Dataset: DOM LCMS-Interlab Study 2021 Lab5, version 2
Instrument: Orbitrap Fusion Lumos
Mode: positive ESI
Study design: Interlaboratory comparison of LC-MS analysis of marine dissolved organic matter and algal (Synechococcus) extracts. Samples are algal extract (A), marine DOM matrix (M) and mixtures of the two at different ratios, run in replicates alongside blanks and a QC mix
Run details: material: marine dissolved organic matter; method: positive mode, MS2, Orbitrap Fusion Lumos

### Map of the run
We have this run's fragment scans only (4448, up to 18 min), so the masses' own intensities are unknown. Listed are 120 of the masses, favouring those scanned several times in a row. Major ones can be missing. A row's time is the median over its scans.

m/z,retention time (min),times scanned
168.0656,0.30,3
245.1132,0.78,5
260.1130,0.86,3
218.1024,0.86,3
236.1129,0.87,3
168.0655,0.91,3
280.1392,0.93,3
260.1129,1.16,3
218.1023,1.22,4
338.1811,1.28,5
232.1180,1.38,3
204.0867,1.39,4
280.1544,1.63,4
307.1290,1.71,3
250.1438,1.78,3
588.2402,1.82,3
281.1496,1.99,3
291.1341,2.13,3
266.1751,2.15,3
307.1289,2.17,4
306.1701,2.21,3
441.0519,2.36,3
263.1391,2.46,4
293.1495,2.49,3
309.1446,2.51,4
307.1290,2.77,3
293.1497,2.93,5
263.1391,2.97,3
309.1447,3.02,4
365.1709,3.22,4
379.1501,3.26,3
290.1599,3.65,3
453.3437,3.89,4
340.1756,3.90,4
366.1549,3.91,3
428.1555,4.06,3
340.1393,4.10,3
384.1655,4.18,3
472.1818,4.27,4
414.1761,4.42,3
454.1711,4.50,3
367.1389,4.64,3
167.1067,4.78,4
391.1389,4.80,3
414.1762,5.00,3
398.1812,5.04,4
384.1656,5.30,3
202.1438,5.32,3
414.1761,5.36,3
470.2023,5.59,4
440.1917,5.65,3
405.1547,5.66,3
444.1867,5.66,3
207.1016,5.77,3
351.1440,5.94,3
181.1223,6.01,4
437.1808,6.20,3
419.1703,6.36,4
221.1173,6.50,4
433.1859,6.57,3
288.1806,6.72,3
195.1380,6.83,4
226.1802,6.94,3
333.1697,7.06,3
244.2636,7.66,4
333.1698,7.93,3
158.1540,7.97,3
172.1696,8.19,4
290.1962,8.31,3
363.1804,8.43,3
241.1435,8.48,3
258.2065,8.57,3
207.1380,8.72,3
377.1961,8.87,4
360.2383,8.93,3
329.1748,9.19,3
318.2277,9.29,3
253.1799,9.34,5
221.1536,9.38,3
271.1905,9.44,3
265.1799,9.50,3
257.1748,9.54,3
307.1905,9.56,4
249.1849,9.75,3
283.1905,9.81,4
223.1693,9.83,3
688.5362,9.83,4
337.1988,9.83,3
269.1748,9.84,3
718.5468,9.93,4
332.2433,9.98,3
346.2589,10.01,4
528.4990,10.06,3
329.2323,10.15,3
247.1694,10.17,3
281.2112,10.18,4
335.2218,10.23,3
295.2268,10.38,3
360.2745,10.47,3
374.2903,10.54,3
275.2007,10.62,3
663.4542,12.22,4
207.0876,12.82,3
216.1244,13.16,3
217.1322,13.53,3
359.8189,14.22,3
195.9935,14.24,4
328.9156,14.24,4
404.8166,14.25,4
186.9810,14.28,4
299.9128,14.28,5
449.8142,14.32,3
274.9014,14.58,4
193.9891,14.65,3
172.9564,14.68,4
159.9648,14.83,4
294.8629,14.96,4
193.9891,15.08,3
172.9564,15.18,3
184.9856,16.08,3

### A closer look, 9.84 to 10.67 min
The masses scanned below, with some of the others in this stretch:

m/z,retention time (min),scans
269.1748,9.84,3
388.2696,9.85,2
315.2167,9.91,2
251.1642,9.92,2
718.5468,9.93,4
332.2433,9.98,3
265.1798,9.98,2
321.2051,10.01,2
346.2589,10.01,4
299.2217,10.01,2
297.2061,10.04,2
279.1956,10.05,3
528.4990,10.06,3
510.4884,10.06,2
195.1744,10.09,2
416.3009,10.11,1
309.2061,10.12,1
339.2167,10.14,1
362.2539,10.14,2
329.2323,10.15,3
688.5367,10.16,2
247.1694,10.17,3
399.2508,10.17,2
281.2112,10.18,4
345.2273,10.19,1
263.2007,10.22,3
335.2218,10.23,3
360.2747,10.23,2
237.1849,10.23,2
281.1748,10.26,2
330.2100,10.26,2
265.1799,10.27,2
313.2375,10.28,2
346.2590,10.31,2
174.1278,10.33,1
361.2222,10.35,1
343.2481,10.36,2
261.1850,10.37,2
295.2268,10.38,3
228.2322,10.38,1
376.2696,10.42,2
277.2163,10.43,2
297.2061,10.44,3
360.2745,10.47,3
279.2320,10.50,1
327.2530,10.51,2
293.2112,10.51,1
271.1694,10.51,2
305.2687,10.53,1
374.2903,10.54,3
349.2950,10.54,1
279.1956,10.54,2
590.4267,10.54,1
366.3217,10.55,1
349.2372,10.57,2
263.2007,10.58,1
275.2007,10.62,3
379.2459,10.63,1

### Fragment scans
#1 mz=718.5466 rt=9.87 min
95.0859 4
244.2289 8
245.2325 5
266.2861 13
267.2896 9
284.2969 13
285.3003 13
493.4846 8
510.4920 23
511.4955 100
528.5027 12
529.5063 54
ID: Likely formula C39H75NO10 ([M+H]+, ion C39H76NO10+).
Possible structures for C39H75NO10 [M+H]+ (probability):
CCCCCCCCCCCCCCCC(O)C(COC1OC(C(=O)OC)C(O)C(O)C1O)NC(=O)C(O)CCCCCCCCCCCC, p=0.10
other, p=0.90

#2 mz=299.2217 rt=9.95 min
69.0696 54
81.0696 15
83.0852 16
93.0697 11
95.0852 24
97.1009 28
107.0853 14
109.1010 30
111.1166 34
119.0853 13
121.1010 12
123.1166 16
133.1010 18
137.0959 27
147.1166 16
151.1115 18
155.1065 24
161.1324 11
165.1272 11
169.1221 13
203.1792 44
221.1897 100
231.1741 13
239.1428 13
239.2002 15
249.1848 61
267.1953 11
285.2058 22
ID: A weak lead: FA 16:2;O2 methyl ester, C17H30O4, [M+H]+.
Annotated peaks:
69.0696: C5H9+
81.0696: C6H9+
83.0852: C6H11+
93.0697: C7H9+
95.0852: C7H11+
97.1009: C7H13+
107.0853: C8H11+
109.1010: C8H13+
111.1166: C8H15+
119.0853: C9H11+
121.1010: C9H13+
123.1166: C9H15+
133.1010: C10H13+
137.0959: C9H13O+
147.1166: C11H15+
151.1115: C10H15O+
155.1065: C9H15O2+
161.1324: C12H17+
165.1272: C11H17O+
169.1221: C10H17O2+
203.1792: C15H23+
221.1897: C15H25O+ loss of C2H6O3
231.1741: C16H23O+
239.2002: C15H27O2+ loss of C2H4O2
249.1848: C16H25O2+
267.1953: C16H27O3+ loss of CH4O
285.2058: C16H29O4+ loss of CH2

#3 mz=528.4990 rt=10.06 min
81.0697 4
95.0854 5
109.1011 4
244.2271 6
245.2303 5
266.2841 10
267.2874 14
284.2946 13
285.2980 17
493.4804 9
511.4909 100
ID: The ion is C32H66NO4+.

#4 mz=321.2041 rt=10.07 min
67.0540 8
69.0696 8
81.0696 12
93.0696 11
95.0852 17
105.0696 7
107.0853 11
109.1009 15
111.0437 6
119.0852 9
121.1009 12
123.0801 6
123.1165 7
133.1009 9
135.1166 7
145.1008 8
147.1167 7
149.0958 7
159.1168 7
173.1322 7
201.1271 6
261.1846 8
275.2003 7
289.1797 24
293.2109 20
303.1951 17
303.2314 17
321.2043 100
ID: Likely formula C17H30O4 ([M+Na]+, ion C17H30NaO4+). Another ion of the same compound would help confirm this.
Annotated peaks:
67.0540: C5H7+
69.0696: C5H9+
81.0696: C6H9+
93.0696: C7H9+
95.0852: C7H11+
105.0696: C8H9+
107.0853: C8H11+
109.1009: C8H13+
111.0437: C6H7O2+
119.0852: C9H11+
121.1009: C9H13+
123.0801: C8H11O+
123.1165: C9H15+
133.1009: C10H13+
135.1166: C10H15+
145.1008: C11H13+
147.1167: C11H15+
149.0958: C10H13O+
159.1168: C12H15+
173.1322: C13H17+
201.1271: C14H17O+
261.1846: C17H25O2+
321.2043: C17H30NaO4+ (precursor)

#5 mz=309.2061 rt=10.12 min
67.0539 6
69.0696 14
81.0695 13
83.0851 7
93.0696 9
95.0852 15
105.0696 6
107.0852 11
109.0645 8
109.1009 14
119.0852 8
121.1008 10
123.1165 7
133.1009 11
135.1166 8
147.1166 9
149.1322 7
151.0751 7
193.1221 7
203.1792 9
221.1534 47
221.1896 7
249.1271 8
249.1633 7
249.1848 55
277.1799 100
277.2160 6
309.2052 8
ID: Likely formula C18H28O4 ([M+H]+, ion C18H29O4+).
Annotated peaks:
67.0539: C5H7+
69.0696: C5H9+
81.0695: C6H9+
83.0851: C6H11+
93.0696: C7H9+
95.0852: C7H11+
105.0696: C8H9+
107.0852: C8H11+
109.0645: C7H9O+
109.1009: C8H13+
119.0852: C9H11+
121.1008: C9H13+
123.1165: C9H15+
133.1009: C10H13+
135.1166: C10H15+
147.1166: C11H15+
149.1322: C11H17+
151.0751: C9H11O2+
193.1221: C12H17O2+
203.1792: C15H23+
221.1534: C14H21O2+ loss of C4H8O2
221.1896: C15H25O+ loss of C3H4O3
249.1848: C16H25O2+ loss of C2H4O2
277.1799: C17H25O3+ loss of CH4O
309.2052: C18H29O4+ (precursor)

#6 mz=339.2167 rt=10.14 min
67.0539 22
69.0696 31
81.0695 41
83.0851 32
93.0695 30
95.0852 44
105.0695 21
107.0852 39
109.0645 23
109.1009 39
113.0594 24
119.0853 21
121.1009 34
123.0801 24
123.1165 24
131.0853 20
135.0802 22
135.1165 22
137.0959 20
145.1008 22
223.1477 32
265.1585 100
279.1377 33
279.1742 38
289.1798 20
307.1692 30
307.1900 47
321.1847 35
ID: The ion is C19H31O5+.
Annotated peaks:
67.0539: C5H7+
69.0696: C5H9+
81.0695: C6H9+
83.0851: C6H11+
93.0695: C7H9+
95.0852: C7H11+
105.0695: C8H9+
107.0852: C8H11+
109.0645: C7H9O+
109.1009: C8H13+
113.0594: C6H9O2+
119.0853: C9H11+
121.1009: C9H13+
123.0801: C8H11O+
123.1165: C9H15+
131.0853: C10H11+
135.0802: C9H11O+
135.1165: C10H15+
137.0959: C9H13O+
145.1008: C11H13+
223.1477: C17H19+
289.1798: C18H25O3+
307.1900: C18H27O4+ loss of CH4O

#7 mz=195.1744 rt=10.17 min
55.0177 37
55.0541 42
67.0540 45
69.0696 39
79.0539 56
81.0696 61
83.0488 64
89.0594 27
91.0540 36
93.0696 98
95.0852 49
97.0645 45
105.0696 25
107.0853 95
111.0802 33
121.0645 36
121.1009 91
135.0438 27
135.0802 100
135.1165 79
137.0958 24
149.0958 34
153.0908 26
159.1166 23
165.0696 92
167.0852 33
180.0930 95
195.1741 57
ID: The ion is C13H23O+.
Annotated peaks:
55.0177: C3H3O+
55.0541: C4H7+
67.0540: C5H7+
69.0696: C5H9+
79.0539: C6H7+
81.0696: C6H9+
83.0488: C5H7O+
91.0540: C7H7+
93.0696: C7H9+
95.0852: C7H11+
97.0645: C6H9O+ loss of C7H14
105.0696: C8H9+
107.0853: C8H11+ loss of C5H12O
111.0802: C7H11O+ loss of C6H12
121.1009: C9H13+ loss of C4H10O
135.1165: C10H15+ loss of C3H8O
137.0958: C9H13O+ loss of C4H10
195.1741: C13H23O+ (precursor)

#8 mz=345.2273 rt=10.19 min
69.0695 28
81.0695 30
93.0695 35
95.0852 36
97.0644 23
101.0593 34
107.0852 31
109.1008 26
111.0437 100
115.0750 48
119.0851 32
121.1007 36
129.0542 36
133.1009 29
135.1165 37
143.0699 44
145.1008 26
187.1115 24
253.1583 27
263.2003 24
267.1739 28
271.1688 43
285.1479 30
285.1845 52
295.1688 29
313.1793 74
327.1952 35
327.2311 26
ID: Ion formula probably C18H33O6+.
Annotated peaks:
69.0695: C5H9+
81.0695: C6H9+
93.0695: C7H9+
95.0852: C7H11+
97.0644: C6H9O+
101.0593: C5H9O2+
107.0852: C8H11+
109.1008: C8H13+
111.0437: C6H7O2+
115.0750: C6H11O2+
119.0851: C9H11+
121.1007: C9H13+
129.0542: C6H9O3+
133.1009: C10H13+
135.1165: C10H15+
143.0699: C7H11O3+
145.1008: C11H13+
187.1115: C13H15O+
263.2003: C17H27O2+

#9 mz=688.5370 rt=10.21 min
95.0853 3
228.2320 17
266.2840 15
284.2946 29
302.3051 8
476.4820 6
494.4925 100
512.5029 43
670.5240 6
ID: Likely alpha-glucuronyl ceramide, CCCCCCCCCCCCCCCC(O)C(COC1OC(C(=O)O)C(O)C(O)C1O)NC(=O)CCCCCCCCCCCCC or a close isomer (C38H73NO9, [M+H]+). Likely class: Sphingolipids.
Annotated peaks:
228.2320: C14H30NO+
266.2840: C18H36N+
284.2946: C18H38NO+
302.3051: C18H40NO2+
476.4820: C32H62NO+
494.4925: C32H64NO2+
512.5029: C32H66NO3+
670.5240: C38H72NO8+ loss of H2O

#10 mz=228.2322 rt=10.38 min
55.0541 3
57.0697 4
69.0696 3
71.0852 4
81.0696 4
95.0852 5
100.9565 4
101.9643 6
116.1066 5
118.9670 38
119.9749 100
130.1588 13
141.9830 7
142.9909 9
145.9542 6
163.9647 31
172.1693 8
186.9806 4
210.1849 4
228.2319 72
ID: Likely inorganic or metal-containing ion.

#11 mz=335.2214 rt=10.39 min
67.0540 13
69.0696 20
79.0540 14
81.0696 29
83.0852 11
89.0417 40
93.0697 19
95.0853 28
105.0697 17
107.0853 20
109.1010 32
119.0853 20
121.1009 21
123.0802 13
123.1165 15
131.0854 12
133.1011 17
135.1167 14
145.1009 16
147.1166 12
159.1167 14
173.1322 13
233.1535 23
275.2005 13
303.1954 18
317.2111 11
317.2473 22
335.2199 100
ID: Ion formula probably C20H31O4+.
Annotated peaks:
67.0540: C5H7+
69.0696: C5H9+
79.0540: C6H7+
81.0696: C6H9+
83.0852: C6H11+
93.0697: C7H9+
95.0853: C7H11+
105.0697: C8H9+
107.0853: C8H11+
109.1010: C8H13+
119.0853: C9H11+
121.1009: C9H13+
123.0802: C8H11O+
123.1165: C9H15+
131.0854: C10H11+
133.1011: C10H13+
135.1167: C10H15+
145.1009: C11H13+
147.1166: C11H15+
159.1167: C12H15+
173.1322: C13H17+
233.1535: C15H21O2+
275.2005: C18H27O2+ loss of C2H4O2
303.1954: C19H27O3+ loss of CH4O
317.2111: C20H29O3+ loss of H2O
335.2199: C20H31O4+ (precursor)

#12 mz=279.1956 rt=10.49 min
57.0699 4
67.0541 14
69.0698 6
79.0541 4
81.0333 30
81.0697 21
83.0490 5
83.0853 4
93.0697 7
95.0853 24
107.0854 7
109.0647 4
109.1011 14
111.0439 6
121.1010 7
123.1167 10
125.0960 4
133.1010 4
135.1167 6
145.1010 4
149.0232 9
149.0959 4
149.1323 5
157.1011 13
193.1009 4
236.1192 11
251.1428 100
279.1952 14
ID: The ion is C17H27O3+.

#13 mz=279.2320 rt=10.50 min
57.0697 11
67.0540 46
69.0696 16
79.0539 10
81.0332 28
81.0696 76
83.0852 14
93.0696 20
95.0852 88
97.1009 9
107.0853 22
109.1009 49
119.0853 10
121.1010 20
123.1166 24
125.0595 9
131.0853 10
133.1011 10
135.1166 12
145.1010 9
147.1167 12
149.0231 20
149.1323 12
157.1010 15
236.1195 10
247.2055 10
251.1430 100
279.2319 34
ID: The ion is C18H31O2+.
Annotated peaks:
57.0697: C4H9+
67.0540: C5H7+
69.0696: C5H9+
79.0539: C6H7+
81.0332: C5H5O+
81.0696: C6H9+
83.0852: C6H11+
93.0696: C7H9+
95.0852: C7H11+
97.1009: C7H13+
107.0853: C8H11+
109.1009: C8H13+
119.0853: C9H11+
121.1010: C9H13+
123.1166: C9H15+
125.0595: C7H9O2+
131.0853: C10H11+
133.1011: C10H13+
135.1166: C10H15+
145.1010: C11H13+
147.1167: C11H15+
149.1323: C11H17+
247.2055: C17H27O+ loss of CH4O
279.2319: C18H31O2+ (precursor)

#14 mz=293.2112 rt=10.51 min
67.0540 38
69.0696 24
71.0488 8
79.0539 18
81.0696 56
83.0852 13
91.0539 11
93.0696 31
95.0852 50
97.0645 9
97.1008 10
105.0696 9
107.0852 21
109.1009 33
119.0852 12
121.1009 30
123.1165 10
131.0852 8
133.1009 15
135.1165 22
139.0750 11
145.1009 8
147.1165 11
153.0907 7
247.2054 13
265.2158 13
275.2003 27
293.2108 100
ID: The ion is C18H29O3+. Likely class: Fatty Acyls.
Annotated peaks:
67.0540: C5H7+
69.0696: C5H9+
71.0488: C4H7O+
79.0539: C6H7+
81.0696: C6H9+
83.0852: C6H11+
91.0539: C7H7+
93.0696: C7H9+
95.0852: C7H11+
97.0645: C6H9O+
97.1008: C7H13+
105.0696: C8H9+
107.0852: C8H11+
109.1009: C8H13+
119.0852: C9H11+
121.1009: C9H13+
123.1165: C9H15+
131.0852: C10H11+
133.1009: C10H13+
135.1165: C10H15+
139.0750: C8H11O2+
145.1009: C11H13+
147.1165: C11H15+
153.0907: C9H13O2+
247.2054: C17H27O+ loss of CH2O2
265.2158: C17H29O2+ loss of CO
275.2003: C18H27O2+ loss of H2O
293.2108: C18H29O3+ (precursor)

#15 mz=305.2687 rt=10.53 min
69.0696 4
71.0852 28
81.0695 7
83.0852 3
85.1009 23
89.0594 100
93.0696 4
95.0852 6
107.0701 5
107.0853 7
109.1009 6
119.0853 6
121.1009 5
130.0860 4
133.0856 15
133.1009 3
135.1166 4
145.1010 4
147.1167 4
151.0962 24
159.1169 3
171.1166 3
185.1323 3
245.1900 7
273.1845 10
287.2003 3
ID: Tentatively 2-[2-(2-undecoxyethoxy)ethoxy]ethanol, CCCCCCCCCCCOCCOCCOCCO or a related isomer (C17H36O4, [M+H]+). Likely class: Organooxygen compounds.
Annotated peaks:
69.0696: C5H9+
71.0852: C5H11+
81.0695: C6H9+
85.1009: C6H13+
95.0852: C7H11+
107.0701: C4H11O3+
107.0853: C8H11+
109.1009: C8H13+
119.0853: C9H11+
121.1009: C9H13+
135.1166: C10H15+
151.0962: C6H15O4+

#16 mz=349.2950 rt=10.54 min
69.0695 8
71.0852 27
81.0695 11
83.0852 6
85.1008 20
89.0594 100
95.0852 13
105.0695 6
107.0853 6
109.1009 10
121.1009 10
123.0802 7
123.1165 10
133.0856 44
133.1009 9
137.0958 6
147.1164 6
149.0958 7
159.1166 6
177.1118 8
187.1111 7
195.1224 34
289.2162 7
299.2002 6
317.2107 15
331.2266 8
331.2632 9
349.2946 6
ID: Tentatively 2-[2-[2-(2-undecoxyethoxy)ethoxy]ethoxy]ethanol, CCCCCCCCCCCOCCOCCOCCOCCO or a related isomer (C19H40O5, [M+H]+). Likely class: Organooxygen compounds.
Annotated peaks:
69.0695: C5H9+
71.0852: C5H11+
81.0695: C6H9+
83.0852: C6H11+
85.1008: C6H13+
95.0852: C7H11+
105.0695: C8H9+
107.0853: C8H11+
109.1009: C8H13+
121.1009: C9H13+
123.0802: C8H11O+
123.1165: C9H15+
133.1009: C10H13+
137.0958: C9H13O+
147.1164: C11H15+
149.0958: C10H13O+
159.1166: C12H15+
195.1224: C8H19O5+
349.2946: C19H41O5+ (precursor)

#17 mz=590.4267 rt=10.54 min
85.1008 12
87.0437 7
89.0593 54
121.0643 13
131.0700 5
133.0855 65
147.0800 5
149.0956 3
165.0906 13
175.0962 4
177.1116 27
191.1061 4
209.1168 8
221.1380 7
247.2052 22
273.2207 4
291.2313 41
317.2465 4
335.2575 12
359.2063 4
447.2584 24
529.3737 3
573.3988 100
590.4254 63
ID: Tentatively CCCCCCCCCc1ccc(OCCOCCOCCOCCOCCOCCOCCOCCO)cc1 or a related isomer (C31H56O9, [M+NH4]+). Likely class: Phenol ethers.
Possible structures for C31H56O9 [M+NH4]+ (probability):
CCCCCCCCCc1ccc(OCCOCCOCCOCCOCCOCCOCCOCCO)cc1, p=0.30
CCCCCCC(C)(C)c1ccc(OCCOCCOCCOCCOCCOCCOCCOCCO)cc1, p=0.20
other, p=0.50
Annotated peaks:
85.1008: C6H13+
87.0437: C4H7O2+
121.0643: C8H9O+
131.0700: C6H11O3+
147.0800: C10H11O+
165.0906: C10H13O2+
191.1061: C12H15O2+
209.1168: C12H17O3+
247.2052: C17H27O+
273.2207: C19H29O+
291.2313: C19H31O2+
317.2465: C21H33O2+
359.2063: C18H31O7+
447.2584: C22H39O9+
573.3988: C31H57O9+ loss of NH3
590.4254: C31H60NO9+ (precursor)

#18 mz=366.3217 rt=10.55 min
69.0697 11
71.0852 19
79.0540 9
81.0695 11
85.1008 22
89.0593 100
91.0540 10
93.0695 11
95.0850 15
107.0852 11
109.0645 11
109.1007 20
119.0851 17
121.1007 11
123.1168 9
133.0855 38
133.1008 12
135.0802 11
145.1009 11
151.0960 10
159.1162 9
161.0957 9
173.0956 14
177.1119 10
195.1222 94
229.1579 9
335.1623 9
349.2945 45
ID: Comes out with scan 16, and the two masses fit one molecule, C19H40O5, as [M+H]+ there and [M+NH4]+ here. Tentatively 2-[2-[2-(2-undecoxyethoxy)ethoxy]ethoxy]ethanol, CCCCCCCCCCCOCCOCCOCCOCCO or a related isomer (C19H40O5, [M+NH4]+). Likely class: Organooxygen compounds.
Possible structures for C19H40O5 [M+NH4]+ (probability):
2-[2-[2-(2-undecoxyethoxy)ethoxy]ethoxy]ethanol, CCCCCCCCCCCOCCOCCOCCOCCO, p=0.26
other, p=0.74
Annotated peaks:
69.0697: C5H9+
71.0852: C5H11+
79.0540: C6H7+
81.0695: C6H9+
85.1008: C6H13+
91.0540: C7H7+
93.0695: C7H9+
95.0850: C7H11+
107.0852: C8H11+
109.0645: C7H9O+
109.1007: C8H13+
119.0851: C9H11+
121.1007: C9H13+
123.1168: C9H15+
133.1008: C10H13+
135.0802: C9H11O+
145.1009: C11H13+
151.0960: C6H15O4+
159.1162: C12H15+
195.1222: C8H19O5+
349.2945: C19H41O5+ loss of NH3

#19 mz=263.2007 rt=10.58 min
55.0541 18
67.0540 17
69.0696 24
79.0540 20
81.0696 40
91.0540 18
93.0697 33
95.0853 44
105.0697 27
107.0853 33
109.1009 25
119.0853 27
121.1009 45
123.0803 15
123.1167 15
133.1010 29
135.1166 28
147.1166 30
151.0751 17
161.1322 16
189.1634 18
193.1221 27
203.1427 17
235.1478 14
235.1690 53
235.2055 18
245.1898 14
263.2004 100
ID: The ion is C17H27O2+.
Annotated peaks:
55.0541: C4H7+
67.0540: C5H7+
69.0696: C5H9+
79.0540: C6H7+
81.0696: C6H9+
91.0540: C7H7+
93.0697: C7H9+
95.0853: C7H11+
105.0697: C8H9+
107.0853: C8H11+
109.1009: C8H13+
119.0853: C9H11+
121.1009: C9H13+
123.0803: C8H11O+
123.1167: C9H15+
133.1010: C10H13+
135.1166: C10H15+
147.1166: C11H15+
151.0751: C9H11O2+
161.1322: C12H17+
189.1634: C14H21+ loss of C3H6O2
193.1221: C12H17O2+ loss of C5H10
203.1427: C14H19O+ loss of C3H8O
235.1690: C15H23O2+ loss of C2H4
235.2055: C16H27O+ loss of CO
245.1898: C17H25O+ loss of H2O
263.2004: C17H27O2+ (precursor)

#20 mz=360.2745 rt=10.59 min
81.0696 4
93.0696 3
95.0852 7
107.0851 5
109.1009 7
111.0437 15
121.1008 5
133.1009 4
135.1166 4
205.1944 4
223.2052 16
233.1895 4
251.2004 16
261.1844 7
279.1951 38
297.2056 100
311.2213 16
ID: Likely formula C19H34O5 ([M+NH4]+, ion C19H38NO5+).
Annotated peaks:
81.0696: C6H9+
95.0852: C7H11+
107.0851: C8H11+
109.1009: C8H13+
111.0437: C6H7O2+
121.1008: C9H13+
223.2052: C15H27O+
233.1895: C16H25O+
251.2004: C16H27O2+
261.1844: C17H25O2+
279.1951: C17H27O3+
297.2056: C17H29O4+
311.2213: C18H31O4+

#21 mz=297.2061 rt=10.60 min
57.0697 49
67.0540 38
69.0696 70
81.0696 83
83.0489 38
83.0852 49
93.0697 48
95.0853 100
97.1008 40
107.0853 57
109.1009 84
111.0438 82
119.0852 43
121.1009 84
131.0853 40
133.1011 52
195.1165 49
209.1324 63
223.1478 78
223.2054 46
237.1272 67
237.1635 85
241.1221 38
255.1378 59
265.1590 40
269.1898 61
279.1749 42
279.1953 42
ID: The ion is C17H29O4+.
Annotated peaks:
57.0697: C4H9+
67.0540: C5H7+
69.0696: C5H9+
81.0696: C6H9+
83.0489: C5H7O+
83.0852: C6H11+
93.0697: C7H9+
95.0853: C7H11+
97.1008: C7H13+
107.0853: C8H11+
109.1009: C8H13+
111.0438: C6H7O2+
119.0852: C9H11+
121.1009: C9H13+
131.0853: C10H11+
133.1011: C10H13+
195.1165: C15H15+
209.1324: C16H17+
223.2054: C15H27O+ loss of C2H2O3
279.1953: C17H27O3+ loss of H2O

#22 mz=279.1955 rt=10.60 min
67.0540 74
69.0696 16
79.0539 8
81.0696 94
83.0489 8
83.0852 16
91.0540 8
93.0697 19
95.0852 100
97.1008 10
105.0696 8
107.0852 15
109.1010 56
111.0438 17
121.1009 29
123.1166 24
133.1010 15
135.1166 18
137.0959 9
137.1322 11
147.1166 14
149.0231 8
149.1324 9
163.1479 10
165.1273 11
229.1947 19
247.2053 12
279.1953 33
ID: The ion is C17H27O3+.
Annotated peaks:
67.0540: C5H7+
69.0696: C5H9+
79.0539: C6H7+
81.0696: C6H9+
83.0489: C5H7O+
83.0852: C6H11+
91.0540: C7H7+
93.0697: C7H9+
95.0852: C7H11+
97.1008: C7H13+
105.0696: C8H9+
107.0852: C8H11+
109.1010: C8H13+
111.0438: C6H7O2+
121.1009: C9H13+
123.1166: C9H15+
133.1010: C10H13+
135.1166: C10H15+
137.0959: C9H13O+
137.1322: C10H17+
147.1166: C11H15+
149.1324: C11H17+
163.1479: C12H19+
165.1273: C11H17O+
279.1953: C17H27O3+ (precursor)

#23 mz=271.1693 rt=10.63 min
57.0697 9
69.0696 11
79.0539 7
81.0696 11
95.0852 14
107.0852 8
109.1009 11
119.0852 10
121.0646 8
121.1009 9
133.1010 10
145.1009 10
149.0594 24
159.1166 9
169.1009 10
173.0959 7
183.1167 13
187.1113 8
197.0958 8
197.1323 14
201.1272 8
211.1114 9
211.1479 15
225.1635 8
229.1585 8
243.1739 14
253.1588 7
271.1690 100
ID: The ion is C18H23O2+.
Annotated peaks:
57.0697: C4H9+
69.0696: C5H9+
79.0539: C6H7+
81.0696: C6H9+
95.0852: C7H11+
107.0852: C8H11+
109.1009: C8H13+
119.0852: C9H11+
121.0646: C8H9O+
121.1009: C9H13+
133.1010: C10H13+
145.1009: C11H13+
149.0594: C9H9O2+
159.1166: C12H15+
169.1009: C13H13+
173.0959: C12H13O+ loss of C6H10O
183.1167: C14H15+ loss of C4H8O2
187.1113: C13H15O+ loss of C5H8O
197.0958: C14H13O+ loss of C4H10O
197.1323: C15H17+ loss of C3H6O2
201.1272: C14H17O+ loss of C4H6O
211.1114: C15H15O+ loss of C3H8O
211.1479: C16H19+ loss of C2H4O2
225.1635: C17H21+ loss of CH2O2
229.1585: C16H21O+ loss of C2H2O
243.1739: C17H23O+ loss of CO
253.1588: C18H21O+ loss of H2O
271.1690: C18H23O2+ (precursor)

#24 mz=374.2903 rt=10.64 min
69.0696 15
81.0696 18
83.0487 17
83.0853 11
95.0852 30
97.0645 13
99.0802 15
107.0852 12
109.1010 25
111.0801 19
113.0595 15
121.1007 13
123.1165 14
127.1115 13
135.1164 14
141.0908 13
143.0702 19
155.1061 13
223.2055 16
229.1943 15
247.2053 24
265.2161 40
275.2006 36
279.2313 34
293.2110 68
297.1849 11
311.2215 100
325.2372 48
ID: The ion is C20H40NO5+.
Annotated peaks:
69.0696: C5H9+
81.0696: C6H9+
83.0487: C5H7O+
83.0853: C6H11+
95.0852: C7H11+
97.0645: C6H9O+
99.0802: C6H11O+
107.0852: C8H11+
109.1010: C8H13+
111.0801: C7H11O+
113.0595: C6H9O2+
121.1007: C9H13+
123.1165: C9H15+
127.1115: C8H15O+
135.1164: C10H15+
141.0908: C8H13O2+
143.0702: C7H11O3+
155.1061: C9H15O2+
223.2055: C15H27O+
229.1943: C17H25+
247.2053: C17H27O+
265.2161: C17H29O2+
275.2006: C18H27O2+
279.2313: C18H31O2+
293.2110: C18H29O3+
311.2215: C18H31O4+
325.2372: C19H33O4+

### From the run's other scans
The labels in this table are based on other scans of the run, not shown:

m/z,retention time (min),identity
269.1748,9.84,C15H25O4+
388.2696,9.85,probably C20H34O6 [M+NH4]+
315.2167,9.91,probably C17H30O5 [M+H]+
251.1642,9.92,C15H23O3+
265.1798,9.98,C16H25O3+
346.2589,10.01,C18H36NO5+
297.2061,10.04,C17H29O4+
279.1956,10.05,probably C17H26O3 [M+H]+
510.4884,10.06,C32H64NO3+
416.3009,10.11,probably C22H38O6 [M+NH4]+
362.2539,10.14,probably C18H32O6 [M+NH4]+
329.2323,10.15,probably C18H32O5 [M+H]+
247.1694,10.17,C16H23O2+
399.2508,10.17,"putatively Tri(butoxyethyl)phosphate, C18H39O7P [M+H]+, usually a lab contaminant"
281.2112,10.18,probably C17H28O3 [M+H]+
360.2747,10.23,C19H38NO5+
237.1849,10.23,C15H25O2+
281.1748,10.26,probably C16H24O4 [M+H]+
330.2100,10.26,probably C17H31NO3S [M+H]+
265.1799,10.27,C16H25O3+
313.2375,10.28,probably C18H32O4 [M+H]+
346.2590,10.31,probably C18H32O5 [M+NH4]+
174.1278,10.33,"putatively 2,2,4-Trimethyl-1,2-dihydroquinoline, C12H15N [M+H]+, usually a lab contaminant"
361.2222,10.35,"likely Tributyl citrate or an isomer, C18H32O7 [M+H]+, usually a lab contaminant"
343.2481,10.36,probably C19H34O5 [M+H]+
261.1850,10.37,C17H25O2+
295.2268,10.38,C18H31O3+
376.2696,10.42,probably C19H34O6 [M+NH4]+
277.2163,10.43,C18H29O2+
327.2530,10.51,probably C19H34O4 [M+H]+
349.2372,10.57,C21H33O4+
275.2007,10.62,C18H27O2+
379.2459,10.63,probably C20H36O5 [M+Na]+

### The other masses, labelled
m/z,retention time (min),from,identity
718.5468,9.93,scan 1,probably C39H75NO10 [M+H]+
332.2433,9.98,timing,probably [M+NH4]+ of the molecule that gives 315.2167 (C17H30O5)
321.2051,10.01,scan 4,probably C17H30O4 [M+Na]+
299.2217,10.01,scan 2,"tentatively FA 16:2;O2 methyl ester, C17H30O4 [M+H]+"
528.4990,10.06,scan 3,probably C32H66NO4+
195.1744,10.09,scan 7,C13H23O+
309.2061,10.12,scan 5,probably C18H28O4 [M+H]+
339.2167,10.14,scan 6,C19H31O5+
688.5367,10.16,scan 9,"likely alpha-glucuronyl ceramide or an isomer, C38H73NO9 [M+H]+"
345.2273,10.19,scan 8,tentatively C18H33O6+
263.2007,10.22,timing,probably [M+H-H2O]+ of the molecule that gives 281.2112 (C17H28O3)
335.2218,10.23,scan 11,tentatively C20H31O4+
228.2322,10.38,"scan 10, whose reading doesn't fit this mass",no label
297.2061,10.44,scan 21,C17H29O4+
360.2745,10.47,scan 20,probably C19H34O5 [M+NH4]+
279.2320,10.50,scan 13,C18H31O2+
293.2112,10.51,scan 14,"C18H29O3+, in a PEG-type series, so probably a contaminant"
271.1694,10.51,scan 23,C18H23O2+
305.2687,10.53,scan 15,"tentatively 2-[2-(2-undecoxyethoxy)ethoxy]ethanol or an isomer, C17H36O4 [M+H]+, usually a lab contaminant"
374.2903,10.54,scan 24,C20H40NO5+
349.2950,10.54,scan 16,"tentatively 2-[2-[2-(2-undecoxyethoxy)ethoxy]ethoxy]ethanol or an isomer, C19H40O5 [M+H]+, usually a lab contaminant"
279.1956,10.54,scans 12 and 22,probably C17H27O3+
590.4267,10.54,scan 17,"tentatively CCCCCCCCCc1ccc(OCCOCCOCCOCCOCCOCCOCCOCCO)cc1 or an isomer, C31H56O9 [M+NH4]+, usually a lab contaminant"
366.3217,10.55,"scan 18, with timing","probably [M+NH4]+ of the molecule that gives 349.2950 (C19H40O5), usually a lab contaminant"
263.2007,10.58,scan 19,C17H27O2+

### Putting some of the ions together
- At 9.91 min, 2 masses probably come from one molecule, C17H30O5: 315.2167 [M+H]+ and 332.2433 [M+NH4]+.
- At 10.18 min, 2 masses probably come from one molecule, C17H28O3: 281.2112 [M+H]+ and 263.2007 [M+H-H2O]+.
- At 10.54 min, 2 masses probably come from one molecule, tentatively 2-[2-[2-(2-undecoxyethoxy)ethoxy]ethoxy]ethanol or an isomer (C19H40O5), usually a lab contaminant: 349.2950 [M+H]+ and 366.3217 [M+NH4]+.